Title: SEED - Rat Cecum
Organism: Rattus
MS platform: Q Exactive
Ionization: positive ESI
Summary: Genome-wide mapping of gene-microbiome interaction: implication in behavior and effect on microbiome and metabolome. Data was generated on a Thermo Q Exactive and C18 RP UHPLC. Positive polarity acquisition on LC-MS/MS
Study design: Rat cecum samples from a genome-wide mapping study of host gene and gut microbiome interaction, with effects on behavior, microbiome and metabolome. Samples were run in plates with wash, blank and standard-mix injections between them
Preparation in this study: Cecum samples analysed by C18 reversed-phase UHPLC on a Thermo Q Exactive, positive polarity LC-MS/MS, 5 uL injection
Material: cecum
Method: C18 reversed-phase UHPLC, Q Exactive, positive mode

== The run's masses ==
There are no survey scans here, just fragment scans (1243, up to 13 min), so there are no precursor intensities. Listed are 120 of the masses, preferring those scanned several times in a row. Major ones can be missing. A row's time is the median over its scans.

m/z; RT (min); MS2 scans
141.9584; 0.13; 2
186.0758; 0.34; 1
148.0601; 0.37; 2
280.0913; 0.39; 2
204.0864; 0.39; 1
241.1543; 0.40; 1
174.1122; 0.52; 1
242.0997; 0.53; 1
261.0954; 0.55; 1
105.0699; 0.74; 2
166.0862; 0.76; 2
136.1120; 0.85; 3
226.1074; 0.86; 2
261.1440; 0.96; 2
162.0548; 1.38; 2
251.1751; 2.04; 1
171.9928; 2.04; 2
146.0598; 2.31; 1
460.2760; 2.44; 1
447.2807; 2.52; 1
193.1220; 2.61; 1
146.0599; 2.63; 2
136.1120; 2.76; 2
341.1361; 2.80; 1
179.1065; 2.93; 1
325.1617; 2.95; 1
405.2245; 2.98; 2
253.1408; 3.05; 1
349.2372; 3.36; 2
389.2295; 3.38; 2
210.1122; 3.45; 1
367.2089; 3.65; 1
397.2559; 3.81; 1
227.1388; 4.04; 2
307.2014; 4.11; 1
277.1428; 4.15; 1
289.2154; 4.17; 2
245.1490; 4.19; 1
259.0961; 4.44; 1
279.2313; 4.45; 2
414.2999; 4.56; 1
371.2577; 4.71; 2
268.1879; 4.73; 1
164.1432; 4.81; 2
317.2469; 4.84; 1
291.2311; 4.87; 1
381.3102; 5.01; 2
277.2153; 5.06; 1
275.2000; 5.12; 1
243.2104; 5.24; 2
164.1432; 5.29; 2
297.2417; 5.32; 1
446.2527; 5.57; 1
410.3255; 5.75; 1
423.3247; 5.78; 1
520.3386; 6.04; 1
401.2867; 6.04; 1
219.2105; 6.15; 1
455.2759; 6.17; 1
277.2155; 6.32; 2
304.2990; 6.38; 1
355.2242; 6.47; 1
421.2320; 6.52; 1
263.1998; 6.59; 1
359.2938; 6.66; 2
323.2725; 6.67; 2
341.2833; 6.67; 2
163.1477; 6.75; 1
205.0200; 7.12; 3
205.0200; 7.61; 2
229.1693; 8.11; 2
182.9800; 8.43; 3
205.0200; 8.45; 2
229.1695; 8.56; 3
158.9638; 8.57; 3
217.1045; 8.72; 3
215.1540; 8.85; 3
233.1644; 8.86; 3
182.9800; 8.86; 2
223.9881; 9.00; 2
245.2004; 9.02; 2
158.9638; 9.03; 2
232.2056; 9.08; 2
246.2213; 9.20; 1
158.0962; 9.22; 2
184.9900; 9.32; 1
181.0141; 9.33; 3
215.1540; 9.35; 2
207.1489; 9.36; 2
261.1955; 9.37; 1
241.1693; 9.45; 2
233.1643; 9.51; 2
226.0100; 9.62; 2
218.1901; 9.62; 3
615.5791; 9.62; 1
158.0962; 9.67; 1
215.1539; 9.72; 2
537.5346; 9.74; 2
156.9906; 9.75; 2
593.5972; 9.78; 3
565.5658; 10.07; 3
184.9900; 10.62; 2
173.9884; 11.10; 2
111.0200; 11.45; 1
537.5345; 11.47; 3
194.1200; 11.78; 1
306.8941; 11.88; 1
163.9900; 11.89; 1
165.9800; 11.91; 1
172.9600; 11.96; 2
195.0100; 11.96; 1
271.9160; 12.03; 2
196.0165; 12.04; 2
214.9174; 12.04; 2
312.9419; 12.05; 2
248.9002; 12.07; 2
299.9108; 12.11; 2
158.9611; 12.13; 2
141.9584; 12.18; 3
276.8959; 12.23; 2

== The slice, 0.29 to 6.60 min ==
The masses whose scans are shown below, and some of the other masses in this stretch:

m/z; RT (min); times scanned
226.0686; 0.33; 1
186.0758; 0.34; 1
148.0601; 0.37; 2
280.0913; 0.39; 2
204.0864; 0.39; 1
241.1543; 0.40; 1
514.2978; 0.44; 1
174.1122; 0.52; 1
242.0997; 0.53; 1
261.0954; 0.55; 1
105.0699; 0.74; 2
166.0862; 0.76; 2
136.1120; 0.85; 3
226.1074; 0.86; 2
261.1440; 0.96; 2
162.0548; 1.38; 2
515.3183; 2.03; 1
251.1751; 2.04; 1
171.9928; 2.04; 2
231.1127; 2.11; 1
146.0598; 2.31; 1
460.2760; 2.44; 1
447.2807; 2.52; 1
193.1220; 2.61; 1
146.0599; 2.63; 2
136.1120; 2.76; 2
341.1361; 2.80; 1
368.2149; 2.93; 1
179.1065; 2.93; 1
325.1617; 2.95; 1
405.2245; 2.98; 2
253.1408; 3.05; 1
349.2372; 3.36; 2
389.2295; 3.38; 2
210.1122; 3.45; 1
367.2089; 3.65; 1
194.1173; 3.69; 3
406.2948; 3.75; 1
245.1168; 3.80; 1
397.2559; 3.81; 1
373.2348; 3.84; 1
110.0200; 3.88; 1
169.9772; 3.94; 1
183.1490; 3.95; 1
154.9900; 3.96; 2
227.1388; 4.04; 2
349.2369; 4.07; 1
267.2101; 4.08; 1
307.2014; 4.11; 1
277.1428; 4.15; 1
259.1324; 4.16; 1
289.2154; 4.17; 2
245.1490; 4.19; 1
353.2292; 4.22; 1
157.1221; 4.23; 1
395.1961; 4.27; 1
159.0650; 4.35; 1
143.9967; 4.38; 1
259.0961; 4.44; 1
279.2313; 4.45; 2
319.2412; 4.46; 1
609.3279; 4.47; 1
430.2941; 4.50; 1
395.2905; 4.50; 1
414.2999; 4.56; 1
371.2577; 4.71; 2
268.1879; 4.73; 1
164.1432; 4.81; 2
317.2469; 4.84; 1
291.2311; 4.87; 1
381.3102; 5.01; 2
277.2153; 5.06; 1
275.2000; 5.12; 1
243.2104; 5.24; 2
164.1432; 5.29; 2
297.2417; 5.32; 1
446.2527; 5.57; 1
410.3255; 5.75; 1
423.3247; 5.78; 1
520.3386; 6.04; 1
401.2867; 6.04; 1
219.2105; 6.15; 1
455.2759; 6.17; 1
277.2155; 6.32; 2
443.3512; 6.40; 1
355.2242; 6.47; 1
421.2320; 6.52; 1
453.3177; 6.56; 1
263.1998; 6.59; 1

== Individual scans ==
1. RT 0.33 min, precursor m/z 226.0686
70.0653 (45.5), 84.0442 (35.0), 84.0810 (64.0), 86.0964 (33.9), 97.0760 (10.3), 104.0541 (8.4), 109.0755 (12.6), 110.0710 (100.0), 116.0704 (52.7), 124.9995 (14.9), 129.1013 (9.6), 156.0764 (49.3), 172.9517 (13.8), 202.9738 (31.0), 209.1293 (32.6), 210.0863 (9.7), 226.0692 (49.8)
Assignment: The ion is C8H13NNaO5+. Another ion of the same compound would help confirm this.
Peak assignments:
226.0692 C8H13NNaO5+ precursor
116.0704 C5H10NO2+
86.0964 C5H12N+
84.0810 C5H10N+
84.0442 C4H6NO+
70.0653 C4H8N+

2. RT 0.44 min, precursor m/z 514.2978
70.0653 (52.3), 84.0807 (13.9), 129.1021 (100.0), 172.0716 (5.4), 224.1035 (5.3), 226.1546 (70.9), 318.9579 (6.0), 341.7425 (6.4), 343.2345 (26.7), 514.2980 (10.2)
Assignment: Ion C22H40N7O7+, likely [M+H]+ of C22H39N7O7; structure open.
Peak assignments:
514.2980 C22H40N7O7+ precursor
343.2345 C16H31N4O4+
226.1546 C11H20N3O2+
224.1035 C10H14N3O3+
172.0716 C6H10N3O3+
129.1021 C6H13N2O+
84.0807 C5H10N+
70.0653 C4H8N+
Chance of each structure for C22H39N7O7 [M+H]+:
CC(C)C(NC(=O)C(CCCCN)NC(=O)C1CCCN1C(=O)C(CC(N)=O)NC(=O)CN)C(=O)O (in silico): 0.17
other: 0.83

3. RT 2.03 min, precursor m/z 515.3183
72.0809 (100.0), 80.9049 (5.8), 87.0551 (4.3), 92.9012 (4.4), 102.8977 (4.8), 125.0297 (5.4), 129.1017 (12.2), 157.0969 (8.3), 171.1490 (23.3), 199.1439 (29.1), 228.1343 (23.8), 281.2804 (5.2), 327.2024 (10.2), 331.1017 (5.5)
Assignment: Ion C23H43N6O7+, likely [M+H]+ of C23H42N6O7; structure open.
Peak assignments:
327.2024 C15H27N4O4+
228.1343 C10H18N3O3+
199.1439 C10H19N2O2+
171.1490 C9H19N2O+
157.0969 C7H13N2O2+
129.1017 C6H13N2O+
87.0551 C3H7N2O+
72.0809 C4H10N+

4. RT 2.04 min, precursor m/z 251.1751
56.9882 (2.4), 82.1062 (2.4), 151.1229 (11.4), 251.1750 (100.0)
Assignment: The ion is C14H23N2O2+.
Peak assignments:
251.1750 C14H23N2O2+ precursor
151.1229 C9H15N2+

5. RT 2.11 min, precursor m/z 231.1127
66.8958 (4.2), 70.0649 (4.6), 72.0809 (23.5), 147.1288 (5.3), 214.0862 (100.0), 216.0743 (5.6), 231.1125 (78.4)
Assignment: Ion C13H15N2O2+, likely [M+H]+ of C13H14N2O2; structure open.
Peak assignments:
231.1125 C13H15N2O2+ precursor
214.0862 C13H12NO2+ (NH3 lost)
72.0809 C4H10N+
70.0649 C4H8N+

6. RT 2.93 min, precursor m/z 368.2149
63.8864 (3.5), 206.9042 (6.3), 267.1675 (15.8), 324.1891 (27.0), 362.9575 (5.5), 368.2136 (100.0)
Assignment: The ion is C16H31N3NaO5+.
Peak assignments:
368.2136 C16H31N3NaO5+ precursor
324.1891 C14H27N3NaO4+ (C2H4O lost)
267.1675 C12H24N2NaO3+
Chance of each structure for C16H31N3O5 [M+Na]+:
Thr-Leu-Leu, CC(C)CC(NC(=O)C(CC(C)C)NC(=O)C(N)C(C)O)C(=O)O: 0.22
COC(=O)C(NC(=O)C(CC(C)C)NC(=O)C(N)C(C)O)C(C)C (in silico): 0.03
other: 0.75

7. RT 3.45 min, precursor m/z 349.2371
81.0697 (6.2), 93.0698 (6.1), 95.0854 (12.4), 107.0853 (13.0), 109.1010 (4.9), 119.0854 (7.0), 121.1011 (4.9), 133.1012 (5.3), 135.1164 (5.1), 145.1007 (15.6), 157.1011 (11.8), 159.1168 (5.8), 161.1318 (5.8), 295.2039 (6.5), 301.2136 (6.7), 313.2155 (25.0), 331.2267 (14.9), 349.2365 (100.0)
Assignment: Level 3: related to the [M+H-H2O]+ ion of aphidicolin, CC1(CO)C(O)CCC2(C)C1CCC1CC3CC12CCC3(O)CO, with +CO (+27.9949 Da). Ion formula C21H33O4+. The scaffold is a hypothesis.
Peak assignments:
349.2365 C21H33O4+ precursor
331.2267 C21H31O3+ (H2O lost)
313.2155 C21H29O2+ (2 H2O lost)
161.1318 C12H17+
159.1168 C12H15+
157.1011 C12H13+
145.1007 C11H13+
135.1164 C10H15+
133.1012 C10H13+
121.1011 C9H13+
119.0854 C9H11+
109.1010 C8H13+
107.0853 C8H11+
95.0854 C7H11+
93.0698 C7H9+
81.0697 C6H9+

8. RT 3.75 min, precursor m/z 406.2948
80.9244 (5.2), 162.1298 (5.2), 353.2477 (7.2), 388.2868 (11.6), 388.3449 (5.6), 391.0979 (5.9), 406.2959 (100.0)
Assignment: The ion is C24H40NO4+. This scan alone may not settle the call.

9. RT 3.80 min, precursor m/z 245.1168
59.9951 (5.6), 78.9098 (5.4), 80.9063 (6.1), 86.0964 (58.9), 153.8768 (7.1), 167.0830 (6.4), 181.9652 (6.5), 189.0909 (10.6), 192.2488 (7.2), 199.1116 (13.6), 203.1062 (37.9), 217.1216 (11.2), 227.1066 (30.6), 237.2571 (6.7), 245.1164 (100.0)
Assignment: Mass differences fit H2O to 227.1066, CO to 217.1216, C2H2O to 203.1062, CH2O2 to 199.1116. By mass alone: 86.0964 C5H12N+.

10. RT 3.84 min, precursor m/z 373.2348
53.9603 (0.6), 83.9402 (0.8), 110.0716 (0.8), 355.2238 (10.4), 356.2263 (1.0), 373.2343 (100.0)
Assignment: Best ion formula, uncertain: C21H34NaO4+.
Peak assignments:
373.2343 C21H34NaO4+ precursor
355.2238 C21H32NaO3+ (H2O lost)
Chance of each structure for C21H34O4 [M+Na]+:
5-trans U-46619, CCCCCC(O)C=CC1C2CC(CO2)C1CC=CCCCC(=O)O: 0.12
other: 0.88

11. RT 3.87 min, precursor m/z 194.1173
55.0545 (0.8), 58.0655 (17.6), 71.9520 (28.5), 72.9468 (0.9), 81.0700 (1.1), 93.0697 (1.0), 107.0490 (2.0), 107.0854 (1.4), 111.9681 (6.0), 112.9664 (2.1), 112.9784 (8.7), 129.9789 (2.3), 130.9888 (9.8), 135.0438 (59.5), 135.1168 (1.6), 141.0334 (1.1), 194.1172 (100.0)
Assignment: Ion C11H16NO2+, likely [M]+ of C11H16NO2; structure open.
Peak assignments:
194.1172 C11H16NO2+ precursor
135.0438 C8H7O2+ (C3H9N lost)
58.0655 C3H8N+
Chance of each structure for C11H16NO2 [M]+:
(4-carboxyphenyl)methyl-trimethylazanium, C[N+](C)(C)Cc1ccc(C(=O)O)cc1: 0.48
(3-carboxyphenyl)methyl-trimethylazanium, C[N+](C)(C)Cc1cccc(C(=O)O)c1: 0.03
other: 0.49

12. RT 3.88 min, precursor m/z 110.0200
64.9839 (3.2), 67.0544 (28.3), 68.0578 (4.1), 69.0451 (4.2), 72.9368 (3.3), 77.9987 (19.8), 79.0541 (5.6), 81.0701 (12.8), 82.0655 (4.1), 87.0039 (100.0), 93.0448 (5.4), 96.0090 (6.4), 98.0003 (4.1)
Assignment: Reads as inorganic or metal-containing ion. This scan alone may not settle the call.

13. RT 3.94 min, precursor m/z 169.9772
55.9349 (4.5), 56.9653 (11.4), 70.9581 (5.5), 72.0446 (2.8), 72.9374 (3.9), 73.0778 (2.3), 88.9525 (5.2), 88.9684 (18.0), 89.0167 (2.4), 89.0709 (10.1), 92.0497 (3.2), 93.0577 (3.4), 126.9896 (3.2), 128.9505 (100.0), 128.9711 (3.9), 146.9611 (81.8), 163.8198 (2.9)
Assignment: Reads as inorganic or metal-containing ion.

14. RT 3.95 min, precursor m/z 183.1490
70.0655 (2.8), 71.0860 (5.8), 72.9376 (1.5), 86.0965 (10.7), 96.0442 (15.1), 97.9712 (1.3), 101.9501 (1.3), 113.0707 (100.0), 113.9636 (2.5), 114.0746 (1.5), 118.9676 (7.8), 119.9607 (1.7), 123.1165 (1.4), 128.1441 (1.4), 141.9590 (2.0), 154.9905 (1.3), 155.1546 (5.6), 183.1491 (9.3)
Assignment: Ion C10H19N2O+, likely [M+H]+ of C10H18N2O; structure open.
Peak assignments:
183.1491 C10H19N2O+ precursor
155.1546 C9H19N2+ (CO lost)
113.0707 C5H9N2O+ (C5H10 lost)
96.0442 C5H6NO+ (C5H13N lost)
86.0965 C5H12N+ (C5H7NO lost)
71.0860 C5H11+

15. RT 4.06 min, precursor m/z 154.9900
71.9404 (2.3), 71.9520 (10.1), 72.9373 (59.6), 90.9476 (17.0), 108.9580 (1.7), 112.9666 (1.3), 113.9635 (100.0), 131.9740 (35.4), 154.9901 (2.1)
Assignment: Reads as inorganic or metal-containing ion.

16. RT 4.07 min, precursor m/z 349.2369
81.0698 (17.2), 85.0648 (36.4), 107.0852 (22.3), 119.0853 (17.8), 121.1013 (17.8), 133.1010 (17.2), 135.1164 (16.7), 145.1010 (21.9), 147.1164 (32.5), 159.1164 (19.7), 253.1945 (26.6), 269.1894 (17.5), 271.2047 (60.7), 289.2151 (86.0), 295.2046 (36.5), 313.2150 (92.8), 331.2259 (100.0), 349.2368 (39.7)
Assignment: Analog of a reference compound (C=CC1(C)CC(O)C2(CCC3C(C)(C(=O)O)CCCC3(C)C2=O)C1); mass difference +14.0157, +CH2. Formula C21H32O4, [M+H]+. Treat the relationship as a lead only.
Peak assignments:
349.2368 C21H33O4+ precursor
331.2259 C21H31O3+ (H2O lost)
313.2150 C21H29O2+ (2 H2O lost)
295.2046 C21H27O+ (3 H2O lost)
289.2151 C19H29O2+ (C2H4O2 lost)
271.2047 C19H27O+ (C2H6O3 lost)
253.1945 C19H25+
159.1164 C12H15+
147.1164 C11H15+
145.1010 C11H13+
135.1164 C10H15+
133.1010 C10H13+
121.1013 C9H13+
119.0853 C9H11+
107.0852 C8H11+

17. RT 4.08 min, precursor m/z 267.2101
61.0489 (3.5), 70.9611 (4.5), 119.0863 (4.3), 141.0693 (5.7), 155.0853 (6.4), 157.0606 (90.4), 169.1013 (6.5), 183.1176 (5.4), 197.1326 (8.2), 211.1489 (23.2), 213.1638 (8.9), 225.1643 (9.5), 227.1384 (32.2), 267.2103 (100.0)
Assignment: The ion is C20H27+. This scan alone may not settle the call.

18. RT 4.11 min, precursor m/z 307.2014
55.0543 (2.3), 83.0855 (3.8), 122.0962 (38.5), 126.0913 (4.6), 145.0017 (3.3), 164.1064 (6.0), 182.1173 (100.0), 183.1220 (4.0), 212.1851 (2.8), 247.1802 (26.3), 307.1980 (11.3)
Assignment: Best ion formula, uncertain: C17H27N2O3+.
Peak assignments:
307.1980 C17H27N2O3+ precursor
247.1802 C15H23N2O+ (C2H4O2 lost)
182.1173 C10H16NO2+
164.1064 C10H14NO+
126.0913 C7H12NO+
122.0962 C8H12N+

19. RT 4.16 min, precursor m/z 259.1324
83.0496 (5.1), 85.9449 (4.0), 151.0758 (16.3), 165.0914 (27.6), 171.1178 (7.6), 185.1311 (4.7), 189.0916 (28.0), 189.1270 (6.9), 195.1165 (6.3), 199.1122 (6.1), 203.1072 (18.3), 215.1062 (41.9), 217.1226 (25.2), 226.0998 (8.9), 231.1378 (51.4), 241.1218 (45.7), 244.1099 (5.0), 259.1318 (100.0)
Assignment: The ion is C16H19O3+.
Peak assignments:
259.1318 C16H19O3+ precursor
241.1218 C16H17O2+ (H2O lost)
231.1378 C15H19O2+ (CO lost)
217.1226 C14H17O2+ (C2H2O lost)
215.1062 C14H15O2+ (C2H4O lost)
203.1072 C13H15O2+ (C3H4O lost)
199.1122 C14H15O+ (C2H4O2 lost)
195.1165 C15H15+ (CH2O2 + H2O lost)
189.1270 C13H17O+ (C3H2O2 lost)
189.0916 C12H13O2+ (C4H6O lost)
165.0914 C10H13O2+ (C6H6O lost)
151.0758 C9H11O2+
83.0496 C5H7O+
Chance of each structure for C16H20O4 [M+H-H2O]+:
CC(=CCC1=C(C)C(=O)C(C)=C(C)C1=O)CCC(=O)O: 0.22
Cc1c(C)c(O)c(C=CC2(C)CCC(=O)O2)c(C)c1O: 0.14
other: 0.64

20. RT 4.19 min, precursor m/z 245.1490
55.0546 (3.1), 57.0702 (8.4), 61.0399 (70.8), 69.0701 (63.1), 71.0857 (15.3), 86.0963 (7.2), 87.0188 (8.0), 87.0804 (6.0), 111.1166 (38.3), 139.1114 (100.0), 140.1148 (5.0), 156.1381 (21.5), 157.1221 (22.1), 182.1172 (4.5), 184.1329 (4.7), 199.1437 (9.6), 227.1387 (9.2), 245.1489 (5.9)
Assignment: Tentatively 2-(carbamoylcarbamoyl)-2-ethyl-3-methylhexanoic acid, CCCC(C)C(CC)(C(=O)O)C(=O)NC(N)=O (C11H20N2O4, [M+H]+). Likely class: Carboxylic acids and derivatives.
Peak assignments:
245.1489 C11H21N2O4+ precursor
227.1387 C11H19N2O3+ (H2O lost)
199.1437 C10H19N2O2+ (CH2O2 lost)
184.1329 C10H18NO2+ (CH3NO2 lost)
182.1172 C10H16NO2+ (CH5NO2 lost)
157.1221 C9H17O2+ (C2H4N2O2 lost)
156.1381 C9H18NO+ (C2H3NO3 lost)
139.1114 C9H15O+
111.1166 C8H15+
87.0804 C5H11O+
87.0188 C2H3N2O2+
86.0963 C5H12N+
71.0857 C5H11+
69.0701 C5H9+
57.0702 C4H9+
Chance of each structure for C11H20N2O4 [M+H]+:
2-(carbamoylcarbamoyl)-2-ethyl-3-methylhexanoic acid, CCCC(C)C(CC)(C(=O)O)C(=O)NC(N)=O: 0.67
other: 0.33

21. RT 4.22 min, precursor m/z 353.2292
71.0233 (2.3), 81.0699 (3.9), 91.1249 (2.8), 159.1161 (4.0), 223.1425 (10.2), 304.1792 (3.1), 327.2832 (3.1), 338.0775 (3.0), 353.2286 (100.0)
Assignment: By mass alone: 159.1161 C12H15+, 81.0699 C6H9+.

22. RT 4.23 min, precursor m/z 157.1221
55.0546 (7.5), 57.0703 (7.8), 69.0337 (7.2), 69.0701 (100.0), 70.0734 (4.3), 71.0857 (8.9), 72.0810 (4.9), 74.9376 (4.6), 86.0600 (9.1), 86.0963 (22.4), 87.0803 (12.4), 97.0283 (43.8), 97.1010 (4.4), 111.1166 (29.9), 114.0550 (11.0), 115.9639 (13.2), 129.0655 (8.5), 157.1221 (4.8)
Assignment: Mass differences fit CH2O2 to 111.1166. By mass alone: 111.1166 C8H15+, 87.0803 C5H11O+, 86.0963 C5H12N+, 86.0600 C4H8NO+, 71.0857 C5H11+, 69.0701 C5H9+, 69.0337 C4H5O+, 57.0703 C4H9+, 55.0546 C4H7+.

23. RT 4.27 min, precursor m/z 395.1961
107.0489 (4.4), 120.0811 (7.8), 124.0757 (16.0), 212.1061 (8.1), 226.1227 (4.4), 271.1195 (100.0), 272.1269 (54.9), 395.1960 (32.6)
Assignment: Best ion formula, uncertain: C23H27N2O4+.
Peak assignments:
395.1960 C23H27N2O4+ precursor
272.1269 C16H18NO3+
271.1195 C16H17NO3+•
226.1227 C15H16NO+
212.1061 C14H14NO+
124.0757 C7H10NO+
120.0811 C8H10N+
107.0489 C7H7O+

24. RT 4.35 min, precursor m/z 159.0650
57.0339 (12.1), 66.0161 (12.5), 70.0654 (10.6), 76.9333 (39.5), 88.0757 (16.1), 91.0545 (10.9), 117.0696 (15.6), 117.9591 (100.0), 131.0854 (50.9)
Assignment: Reads as inorganic or metal-containing ion. This scan alone may not settle the call.

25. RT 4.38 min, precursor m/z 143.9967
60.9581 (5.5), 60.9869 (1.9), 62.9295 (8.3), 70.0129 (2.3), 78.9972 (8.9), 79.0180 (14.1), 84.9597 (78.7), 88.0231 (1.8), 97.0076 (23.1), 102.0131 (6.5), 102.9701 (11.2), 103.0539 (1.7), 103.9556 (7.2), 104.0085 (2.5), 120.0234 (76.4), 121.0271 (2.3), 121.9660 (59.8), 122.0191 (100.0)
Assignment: Reads as inorganic or metal-containing ion. This scan alone may not settle the call.

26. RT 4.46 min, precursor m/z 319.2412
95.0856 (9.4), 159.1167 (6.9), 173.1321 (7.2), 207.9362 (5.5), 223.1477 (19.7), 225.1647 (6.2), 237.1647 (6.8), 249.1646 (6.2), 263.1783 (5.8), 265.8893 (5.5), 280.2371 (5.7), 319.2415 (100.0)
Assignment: Best ion formula, uncertain: C24H31+. This scan alone may not settle the call.
Peak assignments:
319.2415 C24H31+ precursor
263.1783 C20H23+ (C4H8 lost)
223.1477 C17H19+ (C7H12 lost)
173.1321 C13H17+
159.1167 C12H15+
95.0856 C7H11+

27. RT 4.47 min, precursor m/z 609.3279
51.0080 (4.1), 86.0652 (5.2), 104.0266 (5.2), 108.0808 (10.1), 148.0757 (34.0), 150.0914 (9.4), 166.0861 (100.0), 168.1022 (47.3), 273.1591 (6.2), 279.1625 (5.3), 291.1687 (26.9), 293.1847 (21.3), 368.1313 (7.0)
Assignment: Ion C33H45N4O7+, likely [M+H]+ of C33H44N4O7; structure open. Likely class: Tetrapyrroles and derivatives.
Peak assignments:
293.1847 C16H25N2O3+
273.1591 C16H21N2O2+
168.1022 C9H14NO2+
166.0861 C9H12NO2+
150.0914 C9H12NO+
148.0757 C9H10NO+
108.0808 C7H10N+
Chance of each structure for C33H44N4O7 [M+H]+:
CCC1=C(C)C(Cc2[nH]c(Cc3[nH]c(CC4NC(=O)C(C)=C4CCO)c(C)c3CCC(=O)O)c(CCC(=O)O)c2C)NC1=O: 0.10
other: 0.90

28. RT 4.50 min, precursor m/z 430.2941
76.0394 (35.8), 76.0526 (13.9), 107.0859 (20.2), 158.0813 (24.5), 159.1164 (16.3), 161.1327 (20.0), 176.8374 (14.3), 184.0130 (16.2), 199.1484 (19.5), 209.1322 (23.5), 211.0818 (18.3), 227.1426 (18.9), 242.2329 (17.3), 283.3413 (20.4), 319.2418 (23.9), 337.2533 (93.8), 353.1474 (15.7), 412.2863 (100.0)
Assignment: The ion is C26H40NO4+. Likely class: Steroids and steroid derivatives.
Peak assignments:
337.2533 C24H33O+ (C2H7NO3 lost)
319.2418 C24H31+
227.1426 C16H19O+
209.1322 C16H17+
199.1484 C15H19+
161.1327 C12H17+
159.1164 C12H15+
158.0813 C7H12NO3+
107.0859 C8H11+
76.0394 C2H6NO2+

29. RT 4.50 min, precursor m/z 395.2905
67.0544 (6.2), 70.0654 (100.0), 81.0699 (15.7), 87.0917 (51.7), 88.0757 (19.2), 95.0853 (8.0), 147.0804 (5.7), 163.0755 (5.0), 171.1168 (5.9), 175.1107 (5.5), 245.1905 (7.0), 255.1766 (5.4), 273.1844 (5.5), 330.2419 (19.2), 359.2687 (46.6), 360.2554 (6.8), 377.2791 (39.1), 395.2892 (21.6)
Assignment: Ion C22H39N2O4+, likely [M+H]+ of C22H38N2O4; structure open.
Peak assignments:
395.2892 C22H39N2O4+ precursor
377.2791 C22H37N2O3+ (H2O lost)
359.2687 C22H35N2O2+ (2 H2O lost)
330.2419 C21H32NO2+
245.1905 C17H25O+
175.1107 C12H15O+
171.1168 C13H15+
163.0755 C10H11O2+
147.0804 C10H11O+
95.0853 C7H11+
88.0757 C4H10NO+
87.0917 C4H11N2+
81.0699 C6H9+
70.0654 C4H8N+
67.0544 C5H7+

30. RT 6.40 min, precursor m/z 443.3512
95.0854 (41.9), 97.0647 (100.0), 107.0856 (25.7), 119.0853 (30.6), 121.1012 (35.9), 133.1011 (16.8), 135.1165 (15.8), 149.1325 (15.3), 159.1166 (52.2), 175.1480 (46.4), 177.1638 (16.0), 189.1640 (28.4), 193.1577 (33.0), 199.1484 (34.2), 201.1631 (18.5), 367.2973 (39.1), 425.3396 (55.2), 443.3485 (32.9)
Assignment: Ion C29H47O3+, likely [M+H]+ of C29H46O3; structure open.
Peak assignments:
443.3485 C29H47O3+ precursor
425.3396 C29H45O2+ (H2O lost)
201.1631 C15H21+
199.1484 C15H19+
193.1577 C13H21O+
189.1640 C14H21+
177.1638 C13H21+
175.1480 C13H19+
159.1166 C12H15+
149.1325 C11H17+
135.1165 C10H15+
133.1011 C10H13+
121.1012 C9H13+
119.0853 C9H11+
107.0856 C8H11+
97.0647 C6H9O+
95.0854 C7H11+

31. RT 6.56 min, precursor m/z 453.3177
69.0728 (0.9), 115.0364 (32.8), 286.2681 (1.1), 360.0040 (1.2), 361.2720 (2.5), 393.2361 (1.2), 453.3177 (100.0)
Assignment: Ion C24H46NaO6+, likely [M+Na]+ of C24H46O6; structure open.
Peak assignments:
453.3177 C24H46NaO6+ precursor
115.0364 C3H8NaO3+

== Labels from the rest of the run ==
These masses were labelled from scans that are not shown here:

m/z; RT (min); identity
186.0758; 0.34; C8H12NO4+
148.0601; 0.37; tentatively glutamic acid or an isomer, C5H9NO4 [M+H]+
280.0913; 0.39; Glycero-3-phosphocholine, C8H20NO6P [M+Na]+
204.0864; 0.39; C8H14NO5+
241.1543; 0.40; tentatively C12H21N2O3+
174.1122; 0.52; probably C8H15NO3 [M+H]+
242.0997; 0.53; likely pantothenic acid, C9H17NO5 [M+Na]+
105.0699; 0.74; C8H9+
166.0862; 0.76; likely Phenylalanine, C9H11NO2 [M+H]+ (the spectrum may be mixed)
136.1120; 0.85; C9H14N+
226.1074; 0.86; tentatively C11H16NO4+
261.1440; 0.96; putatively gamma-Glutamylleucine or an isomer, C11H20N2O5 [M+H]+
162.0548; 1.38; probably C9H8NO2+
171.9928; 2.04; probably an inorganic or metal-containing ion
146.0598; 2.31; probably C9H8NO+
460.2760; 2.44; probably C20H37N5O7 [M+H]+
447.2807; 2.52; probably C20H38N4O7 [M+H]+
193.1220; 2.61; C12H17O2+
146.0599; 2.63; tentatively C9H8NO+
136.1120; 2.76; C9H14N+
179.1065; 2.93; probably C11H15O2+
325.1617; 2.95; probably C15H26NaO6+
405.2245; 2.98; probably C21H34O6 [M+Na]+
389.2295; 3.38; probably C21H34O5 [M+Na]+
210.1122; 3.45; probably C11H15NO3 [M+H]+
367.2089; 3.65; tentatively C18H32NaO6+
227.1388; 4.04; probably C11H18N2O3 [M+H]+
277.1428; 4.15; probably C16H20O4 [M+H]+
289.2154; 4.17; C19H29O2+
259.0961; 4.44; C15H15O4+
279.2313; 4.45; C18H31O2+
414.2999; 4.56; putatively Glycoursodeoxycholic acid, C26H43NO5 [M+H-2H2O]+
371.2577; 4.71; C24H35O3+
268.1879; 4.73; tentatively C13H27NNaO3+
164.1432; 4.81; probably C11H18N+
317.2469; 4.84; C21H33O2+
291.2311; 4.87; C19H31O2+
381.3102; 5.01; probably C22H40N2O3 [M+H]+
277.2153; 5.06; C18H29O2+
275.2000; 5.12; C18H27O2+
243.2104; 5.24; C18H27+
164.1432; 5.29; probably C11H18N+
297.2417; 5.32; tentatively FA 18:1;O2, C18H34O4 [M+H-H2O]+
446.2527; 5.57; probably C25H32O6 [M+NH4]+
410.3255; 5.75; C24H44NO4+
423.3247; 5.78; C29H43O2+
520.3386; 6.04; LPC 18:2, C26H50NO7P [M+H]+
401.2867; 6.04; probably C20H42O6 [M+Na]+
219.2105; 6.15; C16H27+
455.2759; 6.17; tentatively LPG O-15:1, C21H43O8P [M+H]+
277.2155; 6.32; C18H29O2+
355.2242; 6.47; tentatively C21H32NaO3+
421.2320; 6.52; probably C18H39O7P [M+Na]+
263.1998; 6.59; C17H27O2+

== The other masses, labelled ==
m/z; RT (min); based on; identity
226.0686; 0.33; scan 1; probably C8H13NNaO5+
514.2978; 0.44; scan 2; probably C22H39N7O7 [M+H]+
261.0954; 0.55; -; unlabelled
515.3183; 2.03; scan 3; probably C23H42N6O7 [M+H]+
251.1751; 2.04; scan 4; C14H23N2O2+
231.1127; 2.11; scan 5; probably C13H14N2O2 [M+H]+
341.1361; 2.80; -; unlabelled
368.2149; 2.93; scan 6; C16H31N3NaO5+
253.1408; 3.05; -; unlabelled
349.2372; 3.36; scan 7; C21H33O4+
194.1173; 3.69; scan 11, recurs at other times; probably C11H16NO2 [M]+ (perhaps background, or a peak's tail)
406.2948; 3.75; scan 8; probably C24H40NO4+
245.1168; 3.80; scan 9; unlabelled
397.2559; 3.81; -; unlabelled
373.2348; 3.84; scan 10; tentatively C21H34NaO4+
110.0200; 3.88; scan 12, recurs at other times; probably an inorganic or metal-containing ion (perhaps background, or a peak's tail)
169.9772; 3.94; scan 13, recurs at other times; probably an inorganic or metal-containing ion (perhaps background, or a peak's tail)
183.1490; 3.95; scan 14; probably C10H18N2O [M+H]+
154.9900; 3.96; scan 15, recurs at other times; probably an inorganic or metal-containing ion (perhaps background, or a peak's tail)
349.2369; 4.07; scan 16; probably C21H32O4 [M+H]+
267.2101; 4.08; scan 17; probably C20H27+
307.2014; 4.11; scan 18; tentatively C17H27N2O3+
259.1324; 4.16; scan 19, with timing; probably [M+H-H2O]+ of the molecule that gives 277.1428 (C16H20O4)
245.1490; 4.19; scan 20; tentatively 2-(carbamoylcarbamoyl)-2-ethyl-3-methylhexanoic acid, C11H20N2O4 [M+H]+
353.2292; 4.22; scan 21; unlabelled
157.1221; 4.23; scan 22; unlabelled
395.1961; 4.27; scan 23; tentatively C23H27N2O4+
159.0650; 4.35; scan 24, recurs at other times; probably an inorganic or metal-containing ion (perhaps background, or a peak's tail)
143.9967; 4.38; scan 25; probably an inorganic or metal-containing ion
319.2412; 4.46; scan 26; tentatively C24H31+
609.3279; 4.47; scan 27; probably C33H44N4O7 [M+H]+
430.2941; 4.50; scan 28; C26H40NO4+
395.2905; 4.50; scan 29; probably C22H38N2O4 [M+H]+
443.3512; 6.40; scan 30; probably C29H46O3 [M+H]+
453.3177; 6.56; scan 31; probably C24H46O6 [M+Na]+

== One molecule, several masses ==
- At 4.15 min, 2 masses probably come from one molecule, C16H20O4: 277.1428 [M+H]+ and 259.1324 [M+H-H2O]+.